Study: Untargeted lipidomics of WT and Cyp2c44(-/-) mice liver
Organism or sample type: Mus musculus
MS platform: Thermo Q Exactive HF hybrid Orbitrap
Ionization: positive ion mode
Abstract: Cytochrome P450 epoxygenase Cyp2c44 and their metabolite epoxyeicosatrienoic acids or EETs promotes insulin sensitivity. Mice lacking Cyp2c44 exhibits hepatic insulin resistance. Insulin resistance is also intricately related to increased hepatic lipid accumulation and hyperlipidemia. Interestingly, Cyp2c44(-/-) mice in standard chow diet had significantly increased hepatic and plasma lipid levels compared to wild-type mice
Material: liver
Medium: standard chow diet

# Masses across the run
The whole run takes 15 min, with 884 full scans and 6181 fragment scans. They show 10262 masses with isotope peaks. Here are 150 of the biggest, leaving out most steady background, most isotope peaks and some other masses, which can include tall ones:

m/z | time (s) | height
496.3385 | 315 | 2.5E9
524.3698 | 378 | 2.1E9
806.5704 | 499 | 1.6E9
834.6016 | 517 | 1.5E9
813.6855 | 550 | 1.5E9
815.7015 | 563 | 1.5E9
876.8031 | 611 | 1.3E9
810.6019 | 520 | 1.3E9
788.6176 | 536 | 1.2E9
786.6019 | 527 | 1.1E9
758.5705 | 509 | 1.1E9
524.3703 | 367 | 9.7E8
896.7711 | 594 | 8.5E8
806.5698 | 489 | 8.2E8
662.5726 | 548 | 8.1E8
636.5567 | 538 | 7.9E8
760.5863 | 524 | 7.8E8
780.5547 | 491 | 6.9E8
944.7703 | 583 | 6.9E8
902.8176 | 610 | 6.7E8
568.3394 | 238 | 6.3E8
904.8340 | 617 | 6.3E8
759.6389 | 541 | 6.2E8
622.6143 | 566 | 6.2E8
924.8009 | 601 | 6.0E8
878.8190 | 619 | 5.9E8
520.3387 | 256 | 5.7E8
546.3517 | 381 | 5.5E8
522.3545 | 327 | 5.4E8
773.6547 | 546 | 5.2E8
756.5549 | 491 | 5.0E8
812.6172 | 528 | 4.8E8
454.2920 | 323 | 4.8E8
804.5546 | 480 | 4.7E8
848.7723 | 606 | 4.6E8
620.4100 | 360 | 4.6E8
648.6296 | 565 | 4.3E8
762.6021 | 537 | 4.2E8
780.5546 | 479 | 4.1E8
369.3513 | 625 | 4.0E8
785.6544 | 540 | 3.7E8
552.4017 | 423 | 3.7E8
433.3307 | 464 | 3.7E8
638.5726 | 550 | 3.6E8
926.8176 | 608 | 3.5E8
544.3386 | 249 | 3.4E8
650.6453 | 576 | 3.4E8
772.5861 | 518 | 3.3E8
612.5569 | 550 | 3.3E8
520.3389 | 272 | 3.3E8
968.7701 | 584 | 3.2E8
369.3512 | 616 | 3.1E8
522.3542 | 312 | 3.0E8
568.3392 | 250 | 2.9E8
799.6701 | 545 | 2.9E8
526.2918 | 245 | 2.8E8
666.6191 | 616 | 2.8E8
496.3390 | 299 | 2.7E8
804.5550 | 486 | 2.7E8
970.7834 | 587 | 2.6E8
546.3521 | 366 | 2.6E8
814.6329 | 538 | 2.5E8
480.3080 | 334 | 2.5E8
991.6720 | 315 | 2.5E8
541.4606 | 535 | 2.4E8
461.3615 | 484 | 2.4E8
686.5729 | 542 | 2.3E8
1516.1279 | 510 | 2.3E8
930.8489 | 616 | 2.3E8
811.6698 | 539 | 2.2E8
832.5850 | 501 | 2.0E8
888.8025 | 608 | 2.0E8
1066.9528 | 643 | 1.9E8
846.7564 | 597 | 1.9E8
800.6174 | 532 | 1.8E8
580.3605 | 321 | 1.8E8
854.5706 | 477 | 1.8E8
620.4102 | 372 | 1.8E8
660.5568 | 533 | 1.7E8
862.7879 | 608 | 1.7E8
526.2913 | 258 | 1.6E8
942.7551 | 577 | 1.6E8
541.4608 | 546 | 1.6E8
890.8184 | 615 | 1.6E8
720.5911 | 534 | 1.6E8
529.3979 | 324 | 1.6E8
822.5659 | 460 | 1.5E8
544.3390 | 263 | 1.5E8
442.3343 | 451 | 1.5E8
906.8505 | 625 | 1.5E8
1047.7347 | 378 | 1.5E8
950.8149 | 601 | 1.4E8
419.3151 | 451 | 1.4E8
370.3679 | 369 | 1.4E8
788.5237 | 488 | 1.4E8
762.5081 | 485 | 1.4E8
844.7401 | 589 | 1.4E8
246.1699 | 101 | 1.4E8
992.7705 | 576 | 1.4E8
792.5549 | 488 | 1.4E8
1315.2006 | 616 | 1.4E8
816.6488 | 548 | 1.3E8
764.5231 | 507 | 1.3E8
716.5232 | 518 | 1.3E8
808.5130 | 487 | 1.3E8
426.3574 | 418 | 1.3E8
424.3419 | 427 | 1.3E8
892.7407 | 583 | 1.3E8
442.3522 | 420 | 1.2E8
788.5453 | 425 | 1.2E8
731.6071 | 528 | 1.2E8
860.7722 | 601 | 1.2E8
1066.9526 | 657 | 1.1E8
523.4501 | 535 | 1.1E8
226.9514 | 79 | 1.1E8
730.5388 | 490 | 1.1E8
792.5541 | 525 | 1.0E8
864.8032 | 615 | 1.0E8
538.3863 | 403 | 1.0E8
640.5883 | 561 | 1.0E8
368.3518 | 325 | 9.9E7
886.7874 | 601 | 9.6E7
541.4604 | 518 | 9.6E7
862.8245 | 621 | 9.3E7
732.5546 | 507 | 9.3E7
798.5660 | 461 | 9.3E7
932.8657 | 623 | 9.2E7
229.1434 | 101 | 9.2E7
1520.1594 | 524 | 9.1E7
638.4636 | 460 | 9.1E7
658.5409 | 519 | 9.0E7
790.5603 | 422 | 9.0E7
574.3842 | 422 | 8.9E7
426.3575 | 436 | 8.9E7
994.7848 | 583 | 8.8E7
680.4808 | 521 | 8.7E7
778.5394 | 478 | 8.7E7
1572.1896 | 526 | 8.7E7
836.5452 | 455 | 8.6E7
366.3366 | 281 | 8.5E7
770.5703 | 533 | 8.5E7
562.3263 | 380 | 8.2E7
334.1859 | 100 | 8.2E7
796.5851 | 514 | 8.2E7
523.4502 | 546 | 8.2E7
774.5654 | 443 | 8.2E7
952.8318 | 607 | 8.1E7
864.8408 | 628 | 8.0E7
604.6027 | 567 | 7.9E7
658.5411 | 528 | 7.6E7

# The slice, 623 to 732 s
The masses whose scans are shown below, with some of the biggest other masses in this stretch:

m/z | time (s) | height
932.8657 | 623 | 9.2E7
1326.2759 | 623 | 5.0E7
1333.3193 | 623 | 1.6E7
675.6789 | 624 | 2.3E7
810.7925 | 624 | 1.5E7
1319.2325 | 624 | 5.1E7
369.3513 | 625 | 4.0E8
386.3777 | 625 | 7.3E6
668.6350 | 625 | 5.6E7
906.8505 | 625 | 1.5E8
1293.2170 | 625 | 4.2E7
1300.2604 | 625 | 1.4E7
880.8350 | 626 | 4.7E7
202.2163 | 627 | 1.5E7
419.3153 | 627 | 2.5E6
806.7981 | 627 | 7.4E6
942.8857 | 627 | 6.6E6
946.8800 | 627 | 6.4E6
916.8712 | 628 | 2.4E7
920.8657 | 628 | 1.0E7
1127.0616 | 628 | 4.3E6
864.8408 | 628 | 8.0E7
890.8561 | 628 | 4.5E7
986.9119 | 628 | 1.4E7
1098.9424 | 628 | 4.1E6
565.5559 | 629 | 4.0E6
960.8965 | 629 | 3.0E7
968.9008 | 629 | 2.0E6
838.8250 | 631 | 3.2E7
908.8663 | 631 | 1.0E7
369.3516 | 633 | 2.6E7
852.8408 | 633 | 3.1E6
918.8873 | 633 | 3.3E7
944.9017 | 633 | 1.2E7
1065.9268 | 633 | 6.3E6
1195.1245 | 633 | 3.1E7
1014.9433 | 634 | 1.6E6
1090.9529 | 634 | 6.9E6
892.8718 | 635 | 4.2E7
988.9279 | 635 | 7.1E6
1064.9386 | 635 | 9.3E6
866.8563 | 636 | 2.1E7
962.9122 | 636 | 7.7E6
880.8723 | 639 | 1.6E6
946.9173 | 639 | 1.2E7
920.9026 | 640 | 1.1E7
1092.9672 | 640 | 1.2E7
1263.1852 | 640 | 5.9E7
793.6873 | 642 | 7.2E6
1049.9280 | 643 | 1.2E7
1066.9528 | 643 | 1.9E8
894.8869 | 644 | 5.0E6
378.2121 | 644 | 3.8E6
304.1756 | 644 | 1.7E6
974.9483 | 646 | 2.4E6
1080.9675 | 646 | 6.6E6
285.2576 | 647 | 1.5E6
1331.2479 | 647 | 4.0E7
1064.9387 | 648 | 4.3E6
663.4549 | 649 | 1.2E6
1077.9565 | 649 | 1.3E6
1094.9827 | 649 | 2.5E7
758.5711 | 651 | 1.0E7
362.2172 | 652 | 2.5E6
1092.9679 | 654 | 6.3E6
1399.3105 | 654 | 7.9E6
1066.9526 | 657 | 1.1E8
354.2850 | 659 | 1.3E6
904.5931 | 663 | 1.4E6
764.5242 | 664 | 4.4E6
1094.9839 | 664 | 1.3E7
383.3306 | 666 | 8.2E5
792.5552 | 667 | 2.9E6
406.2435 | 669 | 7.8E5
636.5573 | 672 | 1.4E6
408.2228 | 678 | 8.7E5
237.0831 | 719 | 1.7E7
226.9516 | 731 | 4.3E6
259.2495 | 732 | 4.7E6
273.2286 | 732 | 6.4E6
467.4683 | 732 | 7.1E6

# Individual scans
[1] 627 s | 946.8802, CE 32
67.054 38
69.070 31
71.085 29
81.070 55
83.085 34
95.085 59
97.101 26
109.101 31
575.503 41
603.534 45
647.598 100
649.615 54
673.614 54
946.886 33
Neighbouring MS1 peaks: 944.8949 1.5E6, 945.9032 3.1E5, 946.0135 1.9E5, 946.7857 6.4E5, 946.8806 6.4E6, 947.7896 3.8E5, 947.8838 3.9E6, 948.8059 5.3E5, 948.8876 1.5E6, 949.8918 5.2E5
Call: Level 3: TG 57:2 | C60H112O6 | [M+NH4]+. Only the total of carbons and double bonds is known.
Annotated peaks:
  67.054 = C5H7+
  69.070 = C5H9+
  71.085 = C5H11+
  81.070 = C6H9+
  83.085 = C6H11+
  95.085 = C7H11+
  97.101 = C7H13+
  109.101 = C8H13+
  575.503 = C37H67O4+
  603.534 = C39H71O4+
  647.598 = C42H79O4+
  649.615 = C42H81O4+
  673.614 = C44H81O4+
  946.886 = C60H116NO6+ precursor

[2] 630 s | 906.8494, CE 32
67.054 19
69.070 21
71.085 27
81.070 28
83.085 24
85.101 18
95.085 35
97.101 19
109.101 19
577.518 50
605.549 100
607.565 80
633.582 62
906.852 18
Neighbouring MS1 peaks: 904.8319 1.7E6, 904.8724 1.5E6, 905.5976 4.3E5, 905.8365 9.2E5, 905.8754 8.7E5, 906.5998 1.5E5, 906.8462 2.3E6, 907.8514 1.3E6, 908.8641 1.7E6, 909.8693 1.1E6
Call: Level 3: TG 54:1 | C57H108O6 | [M+NH4]+.
Annotated peaks:
  67.054 = C5H7+
  69.070 = C5H9+
  71.085 = C5H11+
  81.070 = C6H9+
  83.085 = C6H11+
  85.101 = C6H13+
  95.085 = C7H11+
  97.101 = C7H13+
  109.101 = C8H13+
  577.518 = C37H69O4+
  605.549 = C39H73O4+
  607.565 = C39H75O4+
  633.582 = C41H77O4+
  906.852 = C57H112NO6+ precursor

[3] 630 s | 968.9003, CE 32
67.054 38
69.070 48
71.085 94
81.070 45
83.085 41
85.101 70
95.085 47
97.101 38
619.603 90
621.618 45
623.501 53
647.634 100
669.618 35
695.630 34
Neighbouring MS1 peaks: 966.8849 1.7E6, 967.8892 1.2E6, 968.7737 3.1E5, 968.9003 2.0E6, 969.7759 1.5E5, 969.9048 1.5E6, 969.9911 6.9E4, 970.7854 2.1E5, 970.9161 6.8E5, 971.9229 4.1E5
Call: Ion formula C63H118NO5+; adduct and structure open. This ion alone may not settle the call. Estimated probability 0.93.
Annotated peaks:
  67.054 = C5H7+
  69.070 = C5H9+
  71.085 = C5H11+
  81.070 = C6H9+
  83.085 = C6H11+
  85.101 = C6H13+
  95.085 = C7H11+
  97.101 = C7H13+
  619.603 = C41H79O3+
  621.618 = C41H81O3+
  647.634 = C43H83O3+
  669.618 = C45H81O3+
  695.630 = C47H83O3+

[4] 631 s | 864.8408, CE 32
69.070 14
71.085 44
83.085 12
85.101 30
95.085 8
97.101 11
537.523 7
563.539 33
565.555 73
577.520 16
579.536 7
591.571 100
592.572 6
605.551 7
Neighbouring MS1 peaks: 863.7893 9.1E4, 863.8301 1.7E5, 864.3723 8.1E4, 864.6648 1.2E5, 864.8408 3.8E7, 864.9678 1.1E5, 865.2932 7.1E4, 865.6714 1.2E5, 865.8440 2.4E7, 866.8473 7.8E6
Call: Likely formula C55H106O5 ([M+NH4]+, ion C55H110NO5+). Estimated probability 0.99. Likely class: Glycerolipids.
Annotated peaks:
  69.070 = C5H9+
  71.085 = C5H11+
  83.085 = C6H11+
  85.101 = C6H13+
  95.085 = C7H11+
  97.101 = C7H13+
  537.523 = C35H69O3+
  563.539 = C37H71O3+
  565.555 = C37H73O3+
  579.536 = C37H71O4+
  591.571 = C39H75O3+

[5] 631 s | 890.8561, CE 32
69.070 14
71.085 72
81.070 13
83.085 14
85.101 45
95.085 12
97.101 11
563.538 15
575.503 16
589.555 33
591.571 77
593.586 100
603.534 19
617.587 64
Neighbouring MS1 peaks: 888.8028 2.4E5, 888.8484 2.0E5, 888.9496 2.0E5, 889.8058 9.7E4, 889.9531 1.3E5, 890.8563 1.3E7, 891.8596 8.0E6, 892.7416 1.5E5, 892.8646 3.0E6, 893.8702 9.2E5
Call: Tentative composition C57H112NO5+.
Annotated peaks:
  69.070 = C5H9+
  71.085 = C5H11+
  81.070 = C6H9+
  83.085 = C6H11+
  85.101 = C6H13+
  95.085 = C7H11+
  97.101 = C7H13+
  563.538 = C37H71O3+
  589.555 = C39H73O3+
  591.571 = C39H75O3+
  593.586 = C39H77O3+
  617.587 = C41H77O3+

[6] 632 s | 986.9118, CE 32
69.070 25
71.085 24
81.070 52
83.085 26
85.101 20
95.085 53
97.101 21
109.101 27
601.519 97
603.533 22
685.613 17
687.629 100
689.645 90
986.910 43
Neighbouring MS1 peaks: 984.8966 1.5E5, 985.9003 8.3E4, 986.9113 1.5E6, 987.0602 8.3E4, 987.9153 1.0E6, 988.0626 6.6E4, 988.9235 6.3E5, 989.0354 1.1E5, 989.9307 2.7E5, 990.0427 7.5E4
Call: triacylglycerol; TG 60:3; C63H116O6; [M+NH4]+.
Annotated peaks:
  69.070 = C5H9+
  71.085 = C5H11+
  81.070 = C6H9+
  83.085 = C6H11+
  85.101 = C6H13+
  95.085 = C7H11+
  97.101 = C7H13+
  109.101 = C8H13+
  601.519 = C39H69O4+
  603.533 = C39H71O4+
  685.613 = C45H81O4+
  687.629 = C45H83O4+
  689.645 = C45H85O4+
  986.910 = C63H120NO6+ precursor

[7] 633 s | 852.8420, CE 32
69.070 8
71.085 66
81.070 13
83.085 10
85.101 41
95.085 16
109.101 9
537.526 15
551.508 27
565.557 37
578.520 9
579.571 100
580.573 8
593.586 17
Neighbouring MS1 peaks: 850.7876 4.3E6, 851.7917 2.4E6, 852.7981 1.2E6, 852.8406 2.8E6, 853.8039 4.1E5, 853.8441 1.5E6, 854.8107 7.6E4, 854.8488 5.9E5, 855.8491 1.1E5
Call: C54H110NO5+ fits the precursor's mass; [M+NH4]+ of C54H106O5. Structure not assigned.
Annotated peaks:
  69.070 = C5H9+
  71.085 = C5H11+
  81.070 = C6H9+
  83.085 = C6H11+
  85.101 = C6H13+
  95.085 = C7H11+
  109.101 = C8H13+
  537.526 = C35H69O3+
  565.557 = C37H73O3+
  579.571 = C38H75O3+
  593.586 = C39H77O3+

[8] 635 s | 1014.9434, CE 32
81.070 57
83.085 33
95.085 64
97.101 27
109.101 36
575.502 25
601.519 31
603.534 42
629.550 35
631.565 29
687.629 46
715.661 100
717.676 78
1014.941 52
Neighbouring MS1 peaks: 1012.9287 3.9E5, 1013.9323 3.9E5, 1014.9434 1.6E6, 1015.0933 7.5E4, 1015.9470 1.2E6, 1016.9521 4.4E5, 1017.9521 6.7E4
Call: triacylglycerol; TG 62:3; C65H120O6; [M+NH4]+. Only the total of carbons and double bonds is known.
Annotated peaks:
  81.070 = C6H9+
  83.085 = C6H11+
  95.085 = C7H11+
  97.101 = C7H13+
  109.101 = C8H13+
  575.502 = C37H67O4+
  601.519 = C39H69O4+
  603.534 = C39H71O4+
  629.550 = C41H73O4+
  631.565 = C41H75O4+
  687.629 = C45H83O4+
  715.661 = C47H87O4+
  717.676 = C47H89O4+
  1014.941 = C65H124NO6+ precursor

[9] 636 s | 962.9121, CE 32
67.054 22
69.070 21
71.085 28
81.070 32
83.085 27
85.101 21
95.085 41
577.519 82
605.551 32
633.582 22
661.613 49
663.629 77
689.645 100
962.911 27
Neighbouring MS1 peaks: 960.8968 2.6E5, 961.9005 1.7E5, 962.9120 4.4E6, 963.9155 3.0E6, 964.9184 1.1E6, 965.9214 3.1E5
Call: [M+NH4]+ of TG 58:1, C61H116O6 (rule-based lipid annotation).
Annotated peaks:
  67.054 = C5H7+
  69.070 = C5H9+
  71.085 = C5H11+
  81.070 = C6H9+
  83.085 = C6H11+
  85.101 = C6H13+
  95.085 = C7H11+
  577.519 = C37H69O4+
  605.551 = C39H73O4+
  633.582 = C41H77O4+
  661.613 = C43H81O4+
  663.629 = C43H83O4+
  689.645 = C45H85O4+
  962.911 = C61H120NO6+ precursor

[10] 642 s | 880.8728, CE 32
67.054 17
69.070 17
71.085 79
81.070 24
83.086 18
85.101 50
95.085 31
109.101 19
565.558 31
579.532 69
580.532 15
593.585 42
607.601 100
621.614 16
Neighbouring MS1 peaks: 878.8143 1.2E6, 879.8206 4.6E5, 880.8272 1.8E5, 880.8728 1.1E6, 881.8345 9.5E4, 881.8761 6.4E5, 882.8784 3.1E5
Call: Fragments with one fitting formula: 109.101 C8H13+, 95.085 C7H11+, 85.101 C6H13+, 83.086 C6H11+, 81.070 C6H9+, 71.085 C5H11+, 69.070 C5H9+, 67.054 C5H7+.

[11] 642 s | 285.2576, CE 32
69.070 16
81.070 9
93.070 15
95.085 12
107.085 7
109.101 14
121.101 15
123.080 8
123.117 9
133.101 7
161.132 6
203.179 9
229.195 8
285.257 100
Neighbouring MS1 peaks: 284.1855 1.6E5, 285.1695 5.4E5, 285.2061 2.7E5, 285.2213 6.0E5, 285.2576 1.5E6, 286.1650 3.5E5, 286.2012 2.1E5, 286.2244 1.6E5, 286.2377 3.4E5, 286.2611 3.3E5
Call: Ion formula C21H33+; adduct and structure open. Estimated probability 1.00.
Annotated peaks:
  69.070 = C5H9+
  81.070 = C6H9+
  93.070 = C7H9+
  95.085 = C7H11+
  107.085 = C8H11+
  109.101 = C8H13+
  133.101 = C10H13+
  161.132 = C12H17+
  203.179 = C15H23+ loss of C6H10
  229.195 = C17H25+ loss of C4H8
  285.257 = C21H33+ precursor

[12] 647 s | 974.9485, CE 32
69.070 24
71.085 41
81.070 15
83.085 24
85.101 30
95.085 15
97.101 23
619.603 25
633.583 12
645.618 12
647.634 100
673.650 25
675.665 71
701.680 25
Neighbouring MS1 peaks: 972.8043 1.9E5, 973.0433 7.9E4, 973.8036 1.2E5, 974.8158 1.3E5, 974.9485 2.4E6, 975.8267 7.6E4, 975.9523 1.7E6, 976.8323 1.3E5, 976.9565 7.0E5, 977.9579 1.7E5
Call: Fragments with one fitting formula: 97.101 C7H13+, 95.085 C7H11+, 85.101 C6H13+, 83.085 C6H11+, 81.070 C6H9+, 71.085 C5H11+, 69.070 C5H9+. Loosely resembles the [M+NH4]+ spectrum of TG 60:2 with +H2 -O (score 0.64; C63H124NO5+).

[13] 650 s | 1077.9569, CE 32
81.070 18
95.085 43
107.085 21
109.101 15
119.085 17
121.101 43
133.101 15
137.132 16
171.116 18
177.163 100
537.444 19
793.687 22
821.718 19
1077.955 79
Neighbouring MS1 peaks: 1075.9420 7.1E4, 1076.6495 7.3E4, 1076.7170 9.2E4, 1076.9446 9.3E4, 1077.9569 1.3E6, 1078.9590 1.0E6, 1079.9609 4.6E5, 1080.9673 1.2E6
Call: Fragments with one fitting formula: 171.116 C13H15+, 137.132 C10H17+, 133.101 C10H13+, 119.085 C9H11+, 109.101 C8H13+, 107.085 C8H11+, 95.085 C7H11+, 81.070 C6H9+.

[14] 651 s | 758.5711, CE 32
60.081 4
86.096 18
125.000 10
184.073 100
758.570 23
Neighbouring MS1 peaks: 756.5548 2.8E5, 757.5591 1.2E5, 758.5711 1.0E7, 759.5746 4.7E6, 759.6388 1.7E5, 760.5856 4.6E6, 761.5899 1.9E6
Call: Level 3: PC 34:2 | C42H80NO8P | [M+H]+.
Annotated peaks:
  60.081 = C3H10N+
  86.096 = C5H12N+
  125.000 = C2H6O4P+
  184.073 = C5H15NO4P+
  758.570 = C42H81NO8P+ precursor

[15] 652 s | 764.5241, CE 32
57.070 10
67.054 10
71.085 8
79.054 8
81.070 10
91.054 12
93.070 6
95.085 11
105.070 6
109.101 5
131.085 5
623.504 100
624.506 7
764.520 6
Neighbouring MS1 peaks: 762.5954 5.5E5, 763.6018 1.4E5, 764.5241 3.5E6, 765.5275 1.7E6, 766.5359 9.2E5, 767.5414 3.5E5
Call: [M+H]+ of PE 38:6, C43H74NO8P (rule-based lipid annotation).
Annotated peaks:
  57.070 = C4H9+
  67.054 = C5H7+
  71.085 = C5H11+
  79.054 = C6H7+
  81.070 = C6H9+
  91.054 = C7H7+
  93.070 = C7H9+
  95.085 = C7H11+
  105.070 = C8H9+
  109.101 = C8H13+
  131.085 = C10H11+
  623.504 = C41H67O4+
  764.520 = C43H75NO8P+ precursor

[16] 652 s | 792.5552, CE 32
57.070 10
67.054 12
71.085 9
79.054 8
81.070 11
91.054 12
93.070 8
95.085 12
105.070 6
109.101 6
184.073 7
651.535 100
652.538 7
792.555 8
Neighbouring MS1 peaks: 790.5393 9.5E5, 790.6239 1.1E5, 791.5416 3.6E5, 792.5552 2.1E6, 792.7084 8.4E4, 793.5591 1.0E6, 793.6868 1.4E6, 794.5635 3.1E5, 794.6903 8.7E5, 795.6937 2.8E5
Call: Ion formula C45H79NO8P+; adduct and structure open. Estimated probability 0.98.
Annotated peaks:
  57.070 = C4H9+
  67.054 = C5H7+
  71.085 = C5H11+
  79.054 = C6H7+
  81.070 = C6H9+
  91.054 = C7H7+
  93.070 = C7H9+
  95.085 = C7H11+
  105.070 = C8H9+
  109.101 = C8H13+
  184.073 = C5H15NO4P+
  651.535 = C43H71O4+
  792.555 = C45H79NO8P+ precursor

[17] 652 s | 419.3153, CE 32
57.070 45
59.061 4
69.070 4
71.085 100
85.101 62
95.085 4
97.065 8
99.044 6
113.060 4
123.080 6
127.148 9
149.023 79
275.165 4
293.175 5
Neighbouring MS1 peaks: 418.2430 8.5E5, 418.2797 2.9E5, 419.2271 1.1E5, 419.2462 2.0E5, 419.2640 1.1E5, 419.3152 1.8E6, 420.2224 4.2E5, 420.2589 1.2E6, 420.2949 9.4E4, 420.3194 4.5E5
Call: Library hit: Diisononyl phthalate; C26H42O4; [M+H]+; CC(C)CCCCCCOC(=O)c1ccccc1C(=O)OCCCCCCC(C)C. Isomers are not excluded.
Annotated peaks:
  57.070 = C4H9+
  71.085 = C5H11+
  85.101 = C6H13+
  149.023 = C8H5O3+
  293.175 = C17H25O4+

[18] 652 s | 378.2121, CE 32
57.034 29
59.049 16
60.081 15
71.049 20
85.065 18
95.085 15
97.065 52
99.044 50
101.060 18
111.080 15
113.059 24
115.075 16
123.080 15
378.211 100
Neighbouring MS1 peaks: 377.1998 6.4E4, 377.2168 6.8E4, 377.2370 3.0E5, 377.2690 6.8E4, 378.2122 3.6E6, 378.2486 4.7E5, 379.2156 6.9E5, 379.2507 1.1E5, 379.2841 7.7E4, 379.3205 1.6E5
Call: Ion formula C17H32NO8+; adduct and structure open. Estimated probability 0.91.
Annotated peaks:
  57.034 = C3H5O+
  59.049 = C3H7O+
  71.049 = C4H7O+
  85.065 = C5H9O+
  95.085 = C7H11+
  97.065 = C6H9O+
  99.044 = C5H7O2+
  101.060 = C5H9O2+
  111.080 = C7H11O+
  113.059 = C6H9O2+
  115.075 = C6H11O2+
  378.211 = C17H32NO8+ precursor

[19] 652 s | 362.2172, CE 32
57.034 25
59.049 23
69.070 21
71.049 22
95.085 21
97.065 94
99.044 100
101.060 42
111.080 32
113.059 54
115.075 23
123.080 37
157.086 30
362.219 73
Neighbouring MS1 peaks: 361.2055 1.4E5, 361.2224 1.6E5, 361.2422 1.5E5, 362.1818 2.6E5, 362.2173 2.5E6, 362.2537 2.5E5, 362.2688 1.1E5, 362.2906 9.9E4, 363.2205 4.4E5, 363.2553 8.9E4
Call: Ion formula C17H32NO7+; adduct and structure open. Estimated probability 0.98.
Annotated peaks:
  57.034 = C3H5O+
  59.049 = C3H7O+
  69.070 = C5H9+
  71.049 = C4H7O+
  95.085 = C7H11+
  97.065 = C6H9O+
  99.044 = C5H7O2+
  101.060 = C5H9O2+
  111.080 = C7H11O+
  113.059 = C6H9O2+
  115.075 = C6H11O2+
  157.086 = C8H13O3+
  362.219 = C17H32NO7+ precursor

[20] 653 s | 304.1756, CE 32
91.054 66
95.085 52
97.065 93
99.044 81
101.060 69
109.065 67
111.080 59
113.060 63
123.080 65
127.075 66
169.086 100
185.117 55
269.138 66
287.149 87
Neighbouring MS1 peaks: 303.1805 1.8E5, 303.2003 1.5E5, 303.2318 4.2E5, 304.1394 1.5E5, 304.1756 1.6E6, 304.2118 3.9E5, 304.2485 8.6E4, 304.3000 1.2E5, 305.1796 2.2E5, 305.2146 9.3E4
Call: Ion formula C14H26NO6+; adduct and structure open. Estimated probability 0.99.
Annotated peaks:
  91.054 = C7H7+
  95.085 = C7H11+
  97.065 = C6H9O+
  99.044 = C5H7O2+
  101.060 = C5H9O2+
  109.065 = C7H9O+
  111.080 = C7H11O+
  113.060 = C6H9O2+
  127.075 = C7H11O2+
  169.086 = C9H13O3+
  185.117 = C10H17O3+
  269.138 = C14H21O5+ loss of H2O + NH3
  287.149 = C14H23O6+ loss of NH3

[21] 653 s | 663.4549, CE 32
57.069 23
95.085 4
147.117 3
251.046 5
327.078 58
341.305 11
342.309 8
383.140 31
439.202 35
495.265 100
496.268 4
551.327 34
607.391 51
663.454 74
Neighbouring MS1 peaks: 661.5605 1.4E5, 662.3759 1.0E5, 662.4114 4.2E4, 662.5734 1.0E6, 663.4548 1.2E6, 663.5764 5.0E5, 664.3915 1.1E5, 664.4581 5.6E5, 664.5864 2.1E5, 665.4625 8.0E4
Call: C42H63O4P, [M+H]+: Tris(2,4-di-tert-butylphenyl)phosphate or an isomer (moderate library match). CC(C)(C)c1ccc(OP(=O)(Oc2ccc(C(C)(C)C)cc2C(C)(C)C)Oc2ccc(C(C)(C)C)cc2C(C)(C)C)c(C(C)(C)C)c1. (Organic phosphoric acids and derivatives).
Annotated peaks:
  327.078 = C18H16O4P+
  383.140 = C22H24O4P+
  439.202 = C26H32O4P+
  495.265 = C30H40O4P+
  551.327 = C34H48O4P+
  607.391 = C38H56O4P+ loss of C4H8
  663.454 = C42H64O4P+ precursor

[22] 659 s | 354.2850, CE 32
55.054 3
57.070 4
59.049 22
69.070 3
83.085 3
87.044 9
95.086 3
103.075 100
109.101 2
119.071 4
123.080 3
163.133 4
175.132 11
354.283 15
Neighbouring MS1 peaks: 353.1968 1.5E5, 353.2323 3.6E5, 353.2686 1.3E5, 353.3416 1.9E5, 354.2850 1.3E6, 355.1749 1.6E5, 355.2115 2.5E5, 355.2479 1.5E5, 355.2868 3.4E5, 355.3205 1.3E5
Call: Likely formula C17H36O6 ([M+NH4]+, ion C17H40NO6+). Estimated probability 0.93. Likely class: Organooxygen compounds.
Annotated peaks:
  59.049 = C3H7O+
  87.044 = C4H7O2+
  103.075 = C5H11O2+
  175.132 = C9H19O3+
  354.283 = C17H40NO6+ precursor
Ranked candidates for C17H36O6 [M+NH4]+:
  CCCCOCCOCCOCOCCOCCOCCCC (0.42)
  something else (0.58)

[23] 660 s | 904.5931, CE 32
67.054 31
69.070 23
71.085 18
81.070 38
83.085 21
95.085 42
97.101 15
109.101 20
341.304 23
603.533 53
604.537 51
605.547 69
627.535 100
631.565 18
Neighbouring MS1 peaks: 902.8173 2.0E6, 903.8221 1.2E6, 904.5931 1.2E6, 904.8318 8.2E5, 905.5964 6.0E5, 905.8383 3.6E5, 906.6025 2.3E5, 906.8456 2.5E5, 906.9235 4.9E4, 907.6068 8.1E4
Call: Fragments are those of a phosphatidylinositol. Mass fits PI 38:4, C47H83O13P, as [M+NH4]+.
Annotated peaks:
  67.054 = C5H7+
  69.070 = C5H9+
  71.085 = C5H11+
  81.070 = C6H9+
  83.085 = C6H11+
  95.085 = C7H11+
  97.101 = C7H13+
  109.101 = C8H13+
  341.304 = C21H41O3+
  603.533 = C39H71O4+
  605.547 = C39H73O4+
  627.535 = C41H71O4+
  631.565 = C41H75O4+

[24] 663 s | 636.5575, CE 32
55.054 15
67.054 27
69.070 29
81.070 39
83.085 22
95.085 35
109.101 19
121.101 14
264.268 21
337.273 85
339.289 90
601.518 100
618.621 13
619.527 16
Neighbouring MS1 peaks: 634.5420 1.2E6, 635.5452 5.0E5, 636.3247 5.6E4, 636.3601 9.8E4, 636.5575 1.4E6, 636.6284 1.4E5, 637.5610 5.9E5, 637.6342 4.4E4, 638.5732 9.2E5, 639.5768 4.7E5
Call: Ion formula C39H74NO5+; adduct and structure open. Estimated probability 1.00. Likely class: Glycerolipids.
Annotated peaks:
  55.054 = C4H7+
  67.054 = C5H7+
  69.070 = C5H9+
  81.070 = C6H9+
  83.085 = C6H11+
  95.085 = C7H11+
  109.101 = C8H13+
  264.268 = C18H34N+
  337.273 = C21H37O3+
  339.289 = C21H39O3+
  601.518 = C39H69O4+ loss of H2O + NH3
  619.527 = C39H71O5+ loss of NH3

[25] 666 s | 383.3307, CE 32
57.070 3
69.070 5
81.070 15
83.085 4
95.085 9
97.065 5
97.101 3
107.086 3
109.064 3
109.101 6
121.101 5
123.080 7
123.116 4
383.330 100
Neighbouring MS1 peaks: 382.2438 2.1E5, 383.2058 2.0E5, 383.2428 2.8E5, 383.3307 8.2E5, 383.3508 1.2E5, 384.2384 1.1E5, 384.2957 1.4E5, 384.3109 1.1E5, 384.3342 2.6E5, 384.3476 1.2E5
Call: Ion formula C27H43O+; adduct and structure open. Estimated probability 1.00.
Annotated peaks:
  57.070 = C4H9+
  69.070 = C5H9+
  81.070 = C6H9+
  83.085 = C6H11+
  95.085 = C7H11+
  97.065 = C6H9O+
  97.101 = C7H13+
  107.086 = C8H11+
  109.064 = C7H9O+
  109.101 = C8H13+
  383.330 = C27H43O+ precursor
Ranked candidates for C27H42O [M+H]+:
  3,5-cholestadien-7-one, CC(C)CCCC(C)C1CCC2C3C(=O)C=C4C=CCCC4(C)C3CCC12C (0.27)
  CC(C)CCCC(C)C1CCC2C3C=CC4CC(=O)C=CC4(C)C3CCC12C (0.10)
  something else (0.63)

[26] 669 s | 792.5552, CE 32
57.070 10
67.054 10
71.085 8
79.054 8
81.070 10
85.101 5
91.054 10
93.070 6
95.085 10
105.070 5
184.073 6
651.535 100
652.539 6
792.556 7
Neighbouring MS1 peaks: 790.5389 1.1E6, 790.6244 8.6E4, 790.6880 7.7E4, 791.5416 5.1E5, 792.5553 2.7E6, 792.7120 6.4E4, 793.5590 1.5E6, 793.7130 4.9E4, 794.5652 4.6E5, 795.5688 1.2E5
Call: Ion formula C45H79NO8P+; adduct and structure open. Estimated probability 0.98. Likely class: Glycerophospholipids.
Annotated peaks:
  57.070 = C4H9+
  67.054 = C5H7+
  71.085 = C5H11+
  79.054 = C6H7+
  81.070 = C6H9+
  85.101 = C6H13+
  91.054 = C7H7+
  93.070 = C7H9+
  95.085 = C7H11+
  105.070 = C8H9+
  184.073 = C5H15NO4P+
  651.535 = C43H71O4+
  792.556 = C45H79NO8P+ precursor

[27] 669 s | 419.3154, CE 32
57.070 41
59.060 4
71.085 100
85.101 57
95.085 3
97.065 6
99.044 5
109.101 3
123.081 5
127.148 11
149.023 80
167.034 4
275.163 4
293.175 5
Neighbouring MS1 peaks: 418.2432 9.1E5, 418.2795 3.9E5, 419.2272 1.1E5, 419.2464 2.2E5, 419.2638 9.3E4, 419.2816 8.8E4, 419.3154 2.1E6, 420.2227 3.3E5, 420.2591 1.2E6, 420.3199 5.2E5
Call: Level 2: Diisononyl phthalate | C26H42O4 | [M+H]+ | CC(C)CCCCCCOC(=O)c1ccccc1C(=O)OCCCCCCC(C)C The spectrum does not separate it from Bis(3,5,5-trimethylhexyl) phthalate (CC(CCOC(=O)c1ccccc1C(=O)OCCC(C)CC(C)(C)C)CC(C)(C)C). Class: Benzenoids / Benzene and substituted derivatives.
Annotated peaks:
  57.070 = C4H9+
  71.085 = C5H11+
  85.101 = C6H13+
  149.023 = C8H5O3+
  293.175 = C17H25O4+

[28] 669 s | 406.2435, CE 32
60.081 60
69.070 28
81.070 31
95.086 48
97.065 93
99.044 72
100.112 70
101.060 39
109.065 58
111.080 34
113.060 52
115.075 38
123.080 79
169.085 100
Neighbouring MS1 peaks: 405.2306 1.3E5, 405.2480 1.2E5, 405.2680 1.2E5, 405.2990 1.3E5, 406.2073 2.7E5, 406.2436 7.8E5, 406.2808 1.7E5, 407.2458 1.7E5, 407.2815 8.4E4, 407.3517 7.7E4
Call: Ion formula C19H36NO8+; adduct and structure open. Estimated probability 0.91.
Annotated peaks:
  69.070 = C5H9+
  81.070 = C6H9+
  95.086 = C7H11+
  97.065 = C6H9O+
  99.044 = C5H7O2+
  101.060 = C5H9O2+
  109.065 = C7H9O+
  111.080 = C7H11O+
  113.060 = C6H9O2+
  115.075 = C6H11O2+
  169.085 = C9H13O3+

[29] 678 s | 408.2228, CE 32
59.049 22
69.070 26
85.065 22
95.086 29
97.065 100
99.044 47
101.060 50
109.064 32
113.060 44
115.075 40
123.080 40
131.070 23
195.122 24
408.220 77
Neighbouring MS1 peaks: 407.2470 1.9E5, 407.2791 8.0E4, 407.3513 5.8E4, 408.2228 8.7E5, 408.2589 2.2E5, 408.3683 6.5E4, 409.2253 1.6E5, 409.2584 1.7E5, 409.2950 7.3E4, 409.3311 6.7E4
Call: Likely formula C18H30O9 ([M+NH4]+, ion C18H34NO9+). Estimated probability 0.97.
Annotated peaks:
  59.049 = C3H7O+
  69.070 = C5H9+
  85.065 = C5H9O+
  95.086 = C7H11+
  97.065 = C6H9O+
  99.044 = C5H7O2+
  101.060 = C5H9O2+
  109.064 = C7H9O+
  113.060 = C6H9O2+
  115.075 = C6H11O2+
  131.070 = C6H11O3+
  195.122 = C8H19O5+
  408.220 = C18H34NO9+ precursor

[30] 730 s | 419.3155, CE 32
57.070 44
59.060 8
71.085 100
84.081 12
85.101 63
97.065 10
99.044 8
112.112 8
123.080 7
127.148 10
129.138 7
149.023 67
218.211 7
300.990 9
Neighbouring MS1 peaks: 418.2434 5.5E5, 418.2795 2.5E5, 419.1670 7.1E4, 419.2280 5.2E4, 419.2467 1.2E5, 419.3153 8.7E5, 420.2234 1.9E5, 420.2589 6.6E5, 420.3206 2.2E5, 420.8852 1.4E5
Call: Fragments with one fitting formula: 129.138 C7H17N2+, 127.148 C9H19+, 112.112 C7H14N+, 85.101 C6H13+, 84.081 C5H10N+, 71.085 C5H11+, 59.060 C2H7N2+, 57.070 C4H9+.

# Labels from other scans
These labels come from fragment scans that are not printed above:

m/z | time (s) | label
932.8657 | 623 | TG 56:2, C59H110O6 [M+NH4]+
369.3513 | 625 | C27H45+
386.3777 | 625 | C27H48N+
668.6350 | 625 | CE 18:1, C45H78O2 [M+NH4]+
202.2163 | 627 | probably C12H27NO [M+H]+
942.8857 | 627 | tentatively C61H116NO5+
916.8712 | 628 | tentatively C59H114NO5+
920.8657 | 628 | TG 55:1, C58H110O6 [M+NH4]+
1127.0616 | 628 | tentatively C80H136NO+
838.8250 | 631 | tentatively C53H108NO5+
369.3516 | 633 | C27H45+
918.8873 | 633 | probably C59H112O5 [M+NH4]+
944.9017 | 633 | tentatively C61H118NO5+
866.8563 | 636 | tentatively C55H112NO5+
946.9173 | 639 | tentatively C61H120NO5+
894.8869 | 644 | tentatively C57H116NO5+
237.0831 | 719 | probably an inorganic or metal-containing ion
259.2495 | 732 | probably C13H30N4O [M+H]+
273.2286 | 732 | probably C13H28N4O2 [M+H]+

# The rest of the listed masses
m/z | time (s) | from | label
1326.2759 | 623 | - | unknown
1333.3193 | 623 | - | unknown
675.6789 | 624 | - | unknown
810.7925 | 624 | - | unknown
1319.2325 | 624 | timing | probably [2M+NH4]+ of the molecule that gives 668.6350 (CE 18:1)
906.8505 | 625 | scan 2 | TG 54:1, C57H108O6 [M+NH4]+
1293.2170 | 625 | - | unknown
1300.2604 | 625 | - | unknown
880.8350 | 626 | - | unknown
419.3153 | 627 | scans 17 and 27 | putatively Diisononyl phthalate or an isomer, C26H42O4 [M+H]+, usually a lab contaminant
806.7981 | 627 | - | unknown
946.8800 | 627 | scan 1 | TG 57:2, C60H112O6 [M+NH4]+
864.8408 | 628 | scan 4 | probably C55H106O5 [M+NH4]+
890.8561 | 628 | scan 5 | tentatively C57H112NO5+
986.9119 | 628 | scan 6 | TG 60:3, C63H116O6 [M+NH4]+
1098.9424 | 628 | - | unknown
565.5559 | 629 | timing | probably an in-source fragment of the molecule that gives 864.8408 (C55H106O5)
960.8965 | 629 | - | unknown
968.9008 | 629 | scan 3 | probably C63H118NO5+
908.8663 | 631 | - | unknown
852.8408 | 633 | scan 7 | probably C54H106O5 [M+NH4]+
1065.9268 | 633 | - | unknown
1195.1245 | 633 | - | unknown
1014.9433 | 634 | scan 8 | TG 62:3, C65H120O6 [M+NH4]+
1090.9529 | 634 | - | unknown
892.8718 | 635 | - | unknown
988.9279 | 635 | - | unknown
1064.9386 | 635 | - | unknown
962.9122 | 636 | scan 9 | TG 58:1, C61H116O6 [M+NH4]+
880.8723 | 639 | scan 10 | unknown
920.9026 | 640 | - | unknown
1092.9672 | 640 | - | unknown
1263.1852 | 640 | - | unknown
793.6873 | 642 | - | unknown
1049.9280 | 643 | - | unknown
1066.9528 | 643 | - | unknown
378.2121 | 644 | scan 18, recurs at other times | C17H32NO8+ (perhaps background, or a peak's tail)
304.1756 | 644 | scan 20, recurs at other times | C14H26NO6+ (perhaps background, or a peak's tail)
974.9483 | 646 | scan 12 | unknown
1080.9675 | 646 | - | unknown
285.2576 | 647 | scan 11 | C21H33+
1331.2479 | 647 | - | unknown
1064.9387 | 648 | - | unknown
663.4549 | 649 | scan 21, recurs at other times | tentatively Tris(2,4-di-tert-butylphenyl)phosphate or an isomer, C42H63O4P [M+H]+, usually a lab contaminant (perhaps background, or a peak's tail)
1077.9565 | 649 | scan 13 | unknown
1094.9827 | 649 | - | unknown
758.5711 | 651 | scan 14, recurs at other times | PC 34:2, C42H80NO8P [M+H]+ (perhaps background, or a peak's tail)
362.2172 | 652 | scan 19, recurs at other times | C17H32NO7+ (perhaps background, or a peak's tail)
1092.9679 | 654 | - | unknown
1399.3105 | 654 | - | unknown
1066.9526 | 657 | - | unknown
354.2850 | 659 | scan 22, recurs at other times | probably C17H36O6 [M+NH4]+ (perhaps background, or a peak's tail)
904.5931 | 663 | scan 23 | PI 38:4, C47H83O13P [M+NH4]+
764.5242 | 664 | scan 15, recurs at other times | PE 38:6, C43H74NO8P [M+H]+ (perhaps background, or a peak's tail)
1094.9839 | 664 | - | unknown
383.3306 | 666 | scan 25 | C27H43O+
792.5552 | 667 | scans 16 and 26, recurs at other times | C45H79NO8P+ (perhaps background, or a peak's tail)
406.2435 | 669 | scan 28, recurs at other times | C19H36NO8+ (perhaps background, or a peak's tail)
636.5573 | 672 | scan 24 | C39H74NO5+
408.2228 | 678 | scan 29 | probably C18H30O9 [M+NH4]+
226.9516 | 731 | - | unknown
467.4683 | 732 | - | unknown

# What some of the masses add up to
- At 625 s, 2 masses probably come from one molecule, CE 18:1 (C45H78O2): 668.6350 [M+NH4]+ and 1319.2325 [2M+NH4]+.
- At 628 s, 2 masses probably come from one molecule, C55H106O5: 864.8408 [M+NH4]+ and 565.5559 fragment.